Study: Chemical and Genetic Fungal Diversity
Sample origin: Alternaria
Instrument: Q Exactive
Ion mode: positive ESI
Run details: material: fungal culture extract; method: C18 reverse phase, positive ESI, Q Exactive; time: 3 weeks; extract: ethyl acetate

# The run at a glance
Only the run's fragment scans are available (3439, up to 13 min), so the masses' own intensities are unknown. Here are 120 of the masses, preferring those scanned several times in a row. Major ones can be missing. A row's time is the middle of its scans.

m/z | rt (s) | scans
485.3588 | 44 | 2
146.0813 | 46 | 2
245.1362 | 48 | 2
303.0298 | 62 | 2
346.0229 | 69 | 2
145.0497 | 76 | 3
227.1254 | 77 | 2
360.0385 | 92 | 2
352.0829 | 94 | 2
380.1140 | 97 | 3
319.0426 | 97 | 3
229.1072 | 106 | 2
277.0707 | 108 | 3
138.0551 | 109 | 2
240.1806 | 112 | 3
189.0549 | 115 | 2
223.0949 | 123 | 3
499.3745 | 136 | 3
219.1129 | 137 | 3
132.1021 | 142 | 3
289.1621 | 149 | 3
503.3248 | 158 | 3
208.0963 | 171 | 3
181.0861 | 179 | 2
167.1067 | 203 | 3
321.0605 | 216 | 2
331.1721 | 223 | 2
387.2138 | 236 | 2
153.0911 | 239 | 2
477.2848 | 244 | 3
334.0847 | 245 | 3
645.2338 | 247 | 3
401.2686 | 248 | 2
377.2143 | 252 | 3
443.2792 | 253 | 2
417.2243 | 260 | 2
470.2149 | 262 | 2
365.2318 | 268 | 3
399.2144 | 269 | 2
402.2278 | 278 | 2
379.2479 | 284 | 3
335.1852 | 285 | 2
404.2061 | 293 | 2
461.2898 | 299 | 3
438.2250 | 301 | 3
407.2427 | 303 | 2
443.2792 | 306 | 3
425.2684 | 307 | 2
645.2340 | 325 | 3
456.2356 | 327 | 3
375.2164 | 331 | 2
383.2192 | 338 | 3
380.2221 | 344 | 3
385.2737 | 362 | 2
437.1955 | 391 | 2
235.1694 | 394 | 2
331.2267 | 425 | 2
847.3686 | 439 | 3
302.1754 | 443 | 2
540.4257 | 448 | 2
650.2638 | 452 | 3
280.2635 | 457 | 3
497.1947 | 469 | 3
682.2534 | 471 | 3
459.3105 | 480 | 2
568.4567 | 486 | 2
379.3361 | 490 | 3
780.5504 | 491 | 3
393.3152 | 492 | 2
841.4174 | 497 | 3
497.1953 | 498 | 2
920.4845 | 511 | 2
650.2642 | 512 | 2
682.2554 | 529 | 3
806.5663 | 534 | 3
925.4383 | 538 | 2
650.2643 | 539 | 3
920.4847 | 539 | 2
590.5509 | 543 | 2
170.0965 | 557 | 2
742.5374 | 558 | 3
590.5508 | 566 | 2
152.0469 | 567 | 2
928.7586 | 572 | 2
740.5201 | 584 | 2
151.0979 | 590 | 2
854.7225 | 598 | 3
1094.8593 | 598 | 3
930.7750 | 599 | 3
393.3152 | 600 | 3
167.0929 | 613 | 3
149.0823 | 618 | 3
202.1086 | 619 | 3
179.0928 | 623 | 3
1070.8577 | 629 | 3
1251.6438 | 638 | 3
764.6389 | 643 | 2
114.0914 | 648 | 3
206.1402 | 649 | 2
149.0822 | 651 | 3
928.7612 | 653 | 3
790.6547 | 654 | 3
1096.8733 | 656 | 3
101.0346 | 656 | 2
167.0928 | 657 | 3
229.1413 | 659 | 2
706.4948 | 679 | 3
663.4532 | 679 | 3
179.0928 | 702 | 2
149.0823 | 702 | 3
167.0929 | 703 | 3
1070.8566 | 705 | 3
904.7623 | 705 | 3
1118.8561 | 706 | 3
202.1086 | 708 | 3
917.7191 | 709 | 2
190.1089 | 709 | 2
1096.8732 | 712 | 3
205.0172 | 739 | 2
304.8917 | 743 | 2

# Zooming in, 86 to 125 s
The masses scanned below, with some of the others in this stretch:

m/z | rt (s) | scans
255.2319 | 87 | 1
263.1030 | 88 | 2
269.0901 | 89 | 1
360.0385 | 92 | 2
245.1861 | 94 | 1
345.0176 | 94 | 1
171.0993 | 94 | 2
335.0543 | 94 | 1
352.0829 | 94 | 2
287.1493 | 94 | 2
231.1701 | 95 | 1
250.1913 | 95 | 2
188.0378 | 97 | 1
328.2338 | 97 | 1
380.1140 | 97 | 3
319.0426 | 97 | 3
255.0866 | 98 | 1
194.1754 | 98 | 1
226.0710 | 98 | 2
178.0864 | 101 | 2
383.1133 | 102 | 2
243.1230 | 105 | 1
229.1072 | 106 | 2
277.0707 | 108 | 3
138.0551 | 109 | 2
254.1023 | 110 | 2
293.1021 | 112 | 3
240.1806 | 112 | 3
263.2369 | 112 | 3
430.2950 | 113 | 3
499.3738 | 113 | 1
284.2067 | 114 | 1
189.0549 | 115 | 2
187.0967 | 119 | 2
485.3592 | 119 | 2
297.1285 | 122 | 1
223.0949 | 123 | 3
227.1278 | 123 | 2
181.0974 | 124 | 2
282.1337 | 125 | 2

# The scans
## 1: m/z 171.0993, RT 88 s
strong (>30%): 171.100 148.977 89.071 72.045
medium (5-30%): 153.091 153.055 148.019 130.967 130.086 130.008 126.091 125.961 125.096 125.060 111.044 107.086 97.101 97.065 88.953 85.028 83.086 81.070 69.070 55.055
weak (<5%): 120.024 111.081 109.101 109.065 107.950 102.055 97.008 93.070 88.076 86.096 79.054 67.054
Fragments with one fitting formula: 130.086 C6H12NO2+, 126.091 C7H12NO+, 125.060 C7H9O2+, 111.044 C6H7O2+, 102.055 C4H8NO2+, 97.065 C6H9O+.

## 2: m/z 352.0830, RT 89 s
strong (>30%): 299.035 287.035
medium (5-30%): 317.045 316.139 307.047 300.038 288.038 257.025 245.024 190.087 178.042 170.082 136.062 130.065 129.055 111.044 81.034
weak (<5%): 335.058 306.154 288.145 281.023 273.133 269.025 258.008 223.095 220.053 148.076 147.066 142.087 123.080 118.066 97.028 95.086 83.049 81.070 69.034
Tentatively CC(=O)Nc1ccc(C(O)C(CO)NC(=O)C(Cl)Cl)cc1 (C13H16Cl2N2O4, [M+NH4]+).
Chance of each structure for C13H16Cl2N2O4 [M+NH4]+: CC(=O)Nc1ccc(C(O)C(CO)NC(=O)C(Cl)Cl)cc1 64%; CC(=O)Nc1cccc(C(O)C(CO)NC(=O)C(Cl)Cl)c1 (in silico) 3%; not listed 33%
Annotated peaks: 69.034 C4H5O+; 81.034 C5H5O+; 111.044 C6H7O2+; 129.055 C6H9O3+; 130.065 C9H8N+; 142.087 C7H12NO2+; 170.082 C8H12NO3+ loss of C5H8Cl2N2O; 178.042 C10H9ClN+; 190.087 C11H12NO2+; 245.024 C10H11Cl2N2O+ loss of C3H9NO3; 257.025 C11H11Cl2N2O+; 269.025 C12H11Cl2N2O+; 287.035 C12H13Cl2N2O2+; 299.035 C13H13Cl2N2O2+ loss of 2 H2O + NH3; 317.045 C13H15Cl2N2O3+ loss of H2O + NH3

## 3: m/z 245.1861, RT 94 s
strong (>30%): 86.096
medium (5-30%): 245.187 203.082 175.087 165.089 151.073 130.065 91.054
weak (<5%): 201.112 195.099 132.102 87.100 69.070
Ion C12H25N2O3+, likely [M+H]+ of C12H24N2O3; structure open.
Chance of each structure for C12H24N2O3 [M+H]+: Isoleucylisoleucine, CCC(C)C(N)C(=O)NC(C(=O)O)C(C)CC 9%; H-Leu-Ile-OH, CCC(C)C(NC(=O)C(N)CC(C)C)C(=O)O 8%; Leucylleucine, CC(C)CC(N)C(=O)NC(CC(C)C)C(=O)O 7%; H-Ile-Leu-OH, CCC(C)C(N)C(=O)NC(CC(C)C)C(=O)O 5%; not listed 71%
Annotated peaks: 86.096 C5H12N+ loss of C7H13NO3; 91.054 C7H7+; 130.065 C9H8N+; 245.187 C12H25N2O3+ (precursor)

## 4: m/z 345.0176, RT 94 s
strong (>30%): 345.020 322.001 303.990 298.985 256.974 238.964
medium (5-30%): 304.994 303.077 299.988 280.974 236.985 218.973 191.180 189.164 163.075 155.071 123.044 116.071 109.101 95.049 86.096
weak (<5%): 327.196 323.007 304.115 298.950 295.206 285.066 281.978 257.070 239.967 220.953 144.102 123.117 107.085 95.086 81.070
Likely inorganic or metal-containing ion.

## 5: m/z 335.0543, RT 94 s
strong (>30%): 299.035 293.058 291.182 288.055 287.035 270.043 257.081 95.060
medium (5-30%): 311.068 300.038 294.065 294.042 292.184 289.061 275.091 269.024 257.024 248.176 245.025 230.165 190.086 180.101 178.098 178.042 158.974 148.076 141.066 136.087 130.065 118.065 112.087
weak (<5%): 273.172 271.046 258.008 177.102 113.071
Ion C13H17Cl2N2O4+, likely [M+H]+ of C13H16Cl2N2O4; structure open.
Chance of each structure for C13H16Cl2N2O4 [M+H]+: CC(=O)Nc1ccc(C(O)C(CO)NC(=O)C(Cl)Cl)cc1 50%; not listed 50%
Annotated peaks: 95.060 C5H7N2+; 113.071 C5H9N2O+; 118.065 C8H8N+; 130.065 C9H8N+; 141.066 C6H9N2O2+ loss of C7H8Cl2O2; 148.076 C9H10NO+ loss of C4H7Cl2NO3; 177.102 C10H13N2O+ loss of C3H4Cl2O3; 178.042 C10H9ClN+ loss of C3H8ClNO4; 178.098 C11H14O2+•; 180.101 C10H14NO2+ loss of C3H3Cl2NO2; 190.086 C11H12NO2+ loss of C2H5Cl2NO2; 245.025 C10H11Cl2N2O+ loss of C3H6O3; 257.024 C11H11Cl2N2O+ loss of C2H6O3; 257.081 C12H16ClNO3+•; 258.008 C11H10Cl2NO2+ loss of C2H7NO2; 269.024 C12H11Cl2N2O+; 287.035 C12H13Cl2N2O2+ loss of CH4O2; 293.058 C12H17Cl2NO3+•; 294.042 C12H16Cl2O4+•; 299.035 C13H13Cl2N2O2+ loss of 2 H2O

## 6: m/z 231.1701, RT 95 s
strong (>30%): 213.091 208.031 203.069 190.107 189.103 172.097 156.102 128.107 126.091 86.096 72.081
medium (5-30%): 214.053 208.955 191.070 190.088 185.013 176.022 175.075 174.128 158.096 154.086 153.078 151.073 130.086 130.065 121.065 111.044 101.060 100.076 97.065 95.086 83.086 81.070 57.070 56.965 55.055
Ion C11H23N2O3+, likely [M+H]+ of C11H22N2O3; structure open. A better scan would help confirm this.
Annotated peaks: 55.055 C4H7+ loss of C7H16N2O3; 57.070 C4H9+ loss of C7H14N2O3; 72.081 C4H10N+ loss of C7H13NO3; 81.070 C6H9+ loss of C5H14N2O3; 83.086 C6H11+ loss of C5H12N2O3; 86.096 C5H12N+ loss of C6H11NO3; 95.086 C7H11+ loss of C4H12N2O3; 97.065 C6H9O+ loss of C5H14N2O2; 100.076 C5H10NO+ loss of C6H13NO2; 101.060 C5H9O2+ loss of C6H14N2O; 111.044 C6H7O2+; 121.065 C8H9O+; 126.091 C7H12NO+ loss of C4H11NO2; 128.107 C7H14NO+ loss of C4H9NO2; 130.086 C6H12NO2+ loss of C5H11NO; 153.078 C8H11NO2+•; 154.086 C8H12NO2+; 156.102 C8H14NO2+ loss of C3H9NO; 172.097 C8H14NO3+ loss of C3H9N

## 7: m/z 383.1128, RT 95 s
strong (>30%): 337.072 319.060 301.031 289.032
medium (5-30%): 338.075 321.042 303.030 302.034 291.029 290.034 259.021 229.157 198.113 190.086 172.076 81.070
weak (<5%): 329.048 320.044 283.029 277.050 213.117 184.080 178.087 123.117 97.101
Losses from the precursor: C2H6O to 337.072. Fragments with one fitting formula: 81.070 C6H9+.

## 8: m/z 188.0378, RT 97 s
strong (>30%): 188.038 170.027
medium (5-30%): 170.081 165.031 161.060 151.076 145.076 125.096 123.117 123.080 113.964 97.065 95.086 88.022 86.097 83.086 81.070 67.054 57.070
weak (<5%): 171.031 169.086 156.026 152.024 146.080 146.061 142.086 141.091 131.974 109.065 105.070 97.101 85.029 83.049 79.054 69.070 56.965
Losses from the precursor: H2O to 170.027. Tentative formulas, best first: C7H10NO3S+ 0.67. Top candidate: [M+H]+ of C7H9NO3S. Assuming C7H10NO3S+: fragments: 170.027 C7H8NO2S+, 113.964 C3NO2S+, 97.065 C6H9O+, 88.022 C3H6NS+, 81.070 C6H9+, 79.054 C6H7+, 69.070 C5H9+, 67.054 C5H7+, 57.070 C4H9+.

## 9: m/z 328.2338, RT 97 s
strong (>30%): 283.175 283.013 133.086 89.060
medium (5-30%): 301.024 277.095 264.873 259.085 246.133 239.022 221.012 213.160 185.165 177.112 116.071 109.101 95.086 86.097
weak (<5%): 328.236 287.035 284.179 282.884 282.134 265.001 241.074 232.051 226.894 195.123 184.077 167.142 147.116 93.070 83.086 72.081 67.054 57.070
Ion formula probably C14H34NO7+. A better scan would help confirm this.
Chance of each structure for C14H30O7 [M+NH4]+: CCOCCOCCOCCOCCOCCOCCO 15%; CCC(O)COCCOCCOCCOCCOCCO 4%; not listed 81%
Annotated peaks: 89.060 C4H9O2+; 95.086 C7H11+; 109.101 C8H13+; 133.086 C6H13O3+; 177.112 C8H17O4+; 283.175 C12H27O7+ loss of C2H7N; 328.236 C14H34NO7+ (precursor)

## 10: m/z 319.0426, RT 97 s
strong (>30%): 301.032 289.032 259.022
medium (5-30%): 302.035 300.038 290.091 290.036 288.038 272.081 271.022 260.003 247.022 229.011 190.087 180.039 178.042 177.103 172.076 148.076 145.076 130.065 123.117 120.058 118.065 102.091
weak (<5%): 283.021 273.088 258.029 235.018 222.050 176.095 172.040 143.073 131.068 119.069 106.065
Likely metal adduct ion.

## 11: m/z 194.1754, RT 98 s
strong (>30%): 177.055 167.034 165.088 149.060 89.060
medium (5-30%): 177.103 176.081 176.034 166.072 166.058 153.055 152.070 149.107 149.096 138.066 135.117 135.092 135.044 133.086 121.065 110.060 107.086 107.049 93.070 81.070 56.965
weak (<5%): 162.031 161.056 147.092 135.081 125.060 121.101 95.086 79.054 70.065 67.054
No annotation.

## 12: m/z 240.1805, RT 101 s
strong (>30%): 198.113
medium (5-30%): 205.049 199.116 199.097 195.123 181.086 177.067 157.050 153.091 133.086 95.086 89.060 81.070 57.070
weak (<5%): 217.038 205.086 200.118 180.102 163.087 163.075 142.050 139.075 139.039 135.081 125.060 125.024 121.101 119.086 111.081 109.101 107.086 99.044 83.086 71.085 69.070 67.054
Ion formula probably C10H26NO5+. A better scan would help confirm this. Some main peaks are unassigned, so the spectrum may be mixed.

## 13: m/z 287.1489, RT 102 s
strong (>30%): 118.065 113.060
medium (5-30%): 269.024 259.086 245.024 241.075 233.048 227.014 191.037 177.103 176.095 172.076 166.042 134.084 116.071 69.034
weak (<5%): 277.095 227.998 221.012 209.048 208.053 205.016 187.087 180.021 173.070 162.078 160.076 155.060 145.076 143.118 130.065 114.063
Tentatively C=C(C)C(=O)OCCOCCOCCOC(=O)C(=C)C (C14H22O6, [M+H]+).
Chance of each structure for C14H22O6 [M+H]+: C=C(C)C(=O)OCCOCCOCCOC(=O)C(=C)C 62%; not listed 38%
Annotated peaks: 69.034 C4H5O+; 113.060 C6H9O2+ loss of C8H14O4

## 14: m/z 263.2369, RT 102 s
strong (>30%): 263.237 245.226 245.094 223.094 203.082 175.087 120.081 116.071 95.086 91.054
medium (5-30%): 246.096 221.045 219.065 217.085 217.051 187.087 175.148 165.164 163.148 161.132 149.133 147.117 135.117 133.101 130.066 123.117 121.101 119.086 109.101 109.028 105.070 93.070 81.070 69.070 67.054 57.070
Losses from the precursor: H2O to 245.226. Fragments with one fitting formula: 165.164 C12H21+, 163.148 C12H19+, 161.132 C12H17+, 149.133 C11H17+, 147.117 C11H15+, 135.117 C10H15+, 133.101 C10H13+, 123.117 C9H15+, 121.101 C9H13+, 119.086 C9H11+, 109.101 C8H13+, 105.070 C8H9+, 95.086 C7H11+, 93.070 C7H9+, 91.054 C7H7+, 81.070 C6H9+, 69.070 C5H9+, 67.054 C5H7+, 57.070 C4H9+. Possible markers: 91.054 (benzyl or tropylium).

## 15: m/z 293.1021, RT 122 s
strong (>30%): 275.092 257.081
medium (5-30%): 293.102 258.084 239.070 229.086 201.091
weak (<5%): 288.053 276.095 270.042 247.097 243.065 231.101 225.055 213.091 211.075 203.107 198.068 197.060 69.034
[M+H]+, C15H16O6, COc1cc(O)c2c(c1)C1=CC(O)C(O)CC1(C)OC2=O, Altenuene [level 2].
Annotated peaks: 69.034 C4H5O+; 203.107 C13H15O2+ loss of C2H2O4; 213.091 C14H13O2+ loss of CH4O4; 229.086 C14H13O3+ loss of CH2O2 + H2O; 231.101 C14H15O3+ loss of CH2O3; 239.070 C15H11O3+ loss of 3 H2O; 247.097 C14H15O4+ loss of CH2O2; 257.081 C15H13O4+ loss of 2 H2O; 275.092 C15H15O5+ loss of H2O; 293.102 C15H17O6+ (precursor)

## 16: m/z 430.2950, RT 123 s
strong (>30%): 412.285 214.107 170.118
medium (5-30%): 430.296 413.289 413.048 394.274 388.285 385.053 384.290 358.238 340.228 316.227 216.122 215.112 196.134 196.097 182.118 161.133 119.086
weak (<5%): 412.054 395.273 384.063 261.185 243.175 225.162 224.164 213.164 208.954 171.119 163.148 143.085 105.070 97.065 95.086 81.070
C26H39NO4, [M+H]+: O=C(c1c(O)c(C(C)CC)n(C)c1O)C1C2C(C)CC(C)CC2C=CC1C1(C)OC1C or an isomer (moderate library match).
Annotated peaks: 81.070 C6H9+; 95.086 C7H11+; 97.065 C6H9O+; 105.070 C8H9+; 119.086 C9H11+; 143.085 C11H11+; 161.133 C12H17+; 163.148 C12H19+; 170.118 C9H16NO2+; 182.118 C10H16NO2+; 196.097 C10H14NO3+; 196.134 C11H18NO2+; 213.164 C16H21+; 214.107 C10H16NO4+; 224.164 C13H22NO2+; 243.175 C17H23O+ loss of C9H17NO3; 261.185 C17H25O2+ loss of C9H15NO2; 316.227 C20H30NO2+ loss of C6H10O2; 340.228 C22H30NO2+ loss of C4H10O2; 358.238 C22H32NO3+ loss of C4H8O; 384.290 C25H38NO2+ loss of CH2O2; 388.285 C24H38NO3+ loss of C2H2O; 394.274 C26H36NO2+ loss of 2 H2O; 412.285 C26H38NO3+ loss of H2O; 430.296 C26H40NO4+ (precursor)

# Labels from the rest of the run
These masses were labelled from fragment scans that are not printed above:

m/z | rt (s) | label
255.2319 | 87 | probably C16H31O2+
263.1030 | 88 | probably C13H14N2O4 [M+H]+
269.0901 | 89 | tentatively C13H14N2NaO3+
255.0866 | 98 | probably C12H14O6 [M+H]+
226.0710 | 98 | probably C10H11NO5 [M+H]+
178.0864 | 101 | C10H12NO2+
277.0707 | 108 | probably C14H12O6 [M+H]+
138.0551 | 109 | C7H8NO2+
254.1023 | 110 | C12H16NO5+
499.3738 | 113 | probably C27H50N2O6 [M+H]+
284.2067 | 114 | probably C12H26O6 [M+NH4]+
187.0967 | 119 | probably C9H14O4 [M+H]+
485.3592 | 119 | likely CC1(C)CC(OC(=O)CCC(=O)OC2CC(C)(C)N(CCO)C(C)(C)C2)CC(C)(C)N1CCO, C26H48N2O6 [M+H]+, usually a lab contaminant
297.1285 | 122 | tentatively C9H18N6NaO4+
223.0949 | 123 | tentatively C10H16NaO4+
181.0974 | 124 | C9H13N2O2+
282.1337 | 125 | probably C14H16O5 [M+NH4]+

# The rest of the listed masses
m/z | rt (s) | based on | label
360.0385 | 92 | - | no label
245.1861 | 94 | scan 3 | probably C12H24N2O3 [M+H]+
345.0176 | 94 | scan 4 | probably an inorganic or metal-containing ion
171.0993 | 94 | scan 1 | no label
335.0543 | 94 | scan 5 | probably C13H16Cl2N2O4 [M+H]+
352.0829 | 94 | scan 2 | tentatively CC(=O)Nc1ccc(C(O)C(CO)NC(=O)C(Cl)Cl)cc1, C13H16Cl2N2O4 [M+NH4]+
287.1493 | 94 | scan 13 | tentatively C=C(C)C(=O)OCCOCCOCCOC(=O)C(=C)C, C14H22O6 [M+H]+, usually a lab contaminant
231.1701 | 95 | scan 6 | probably C11H22N2O3 [M+H]+
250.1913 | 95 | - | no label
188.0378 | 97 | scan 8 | no label
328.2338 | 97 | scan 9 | tentatively C14H34NO7+
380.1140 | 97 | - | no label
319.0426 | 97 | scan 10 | probably a metal adduct ion
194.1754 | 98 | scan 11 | no label
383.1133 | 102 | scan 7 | no label
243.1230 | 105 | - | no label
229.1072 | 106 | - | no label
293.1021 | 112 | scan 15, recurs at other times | putatively Altenuene, C15H16O6 [M+H]+ (perhaps background, or a peak's tail)
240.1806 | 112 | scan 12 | tentatively C10H26NO5+ (the spectrum may be mixed)
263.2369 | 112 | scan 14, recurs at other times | no label (perhaps background, or a peak's tail)
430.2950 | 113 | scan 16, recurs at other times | tentatively CCC(C)c1c(O)c(C(=O)C2C3C(C)CC(C)CC3C=CC2C2(C)OC2C)c(O)n1C or an isomer, C26H39NO4 [M+H]+ (perhaps background, or a peak's tail)
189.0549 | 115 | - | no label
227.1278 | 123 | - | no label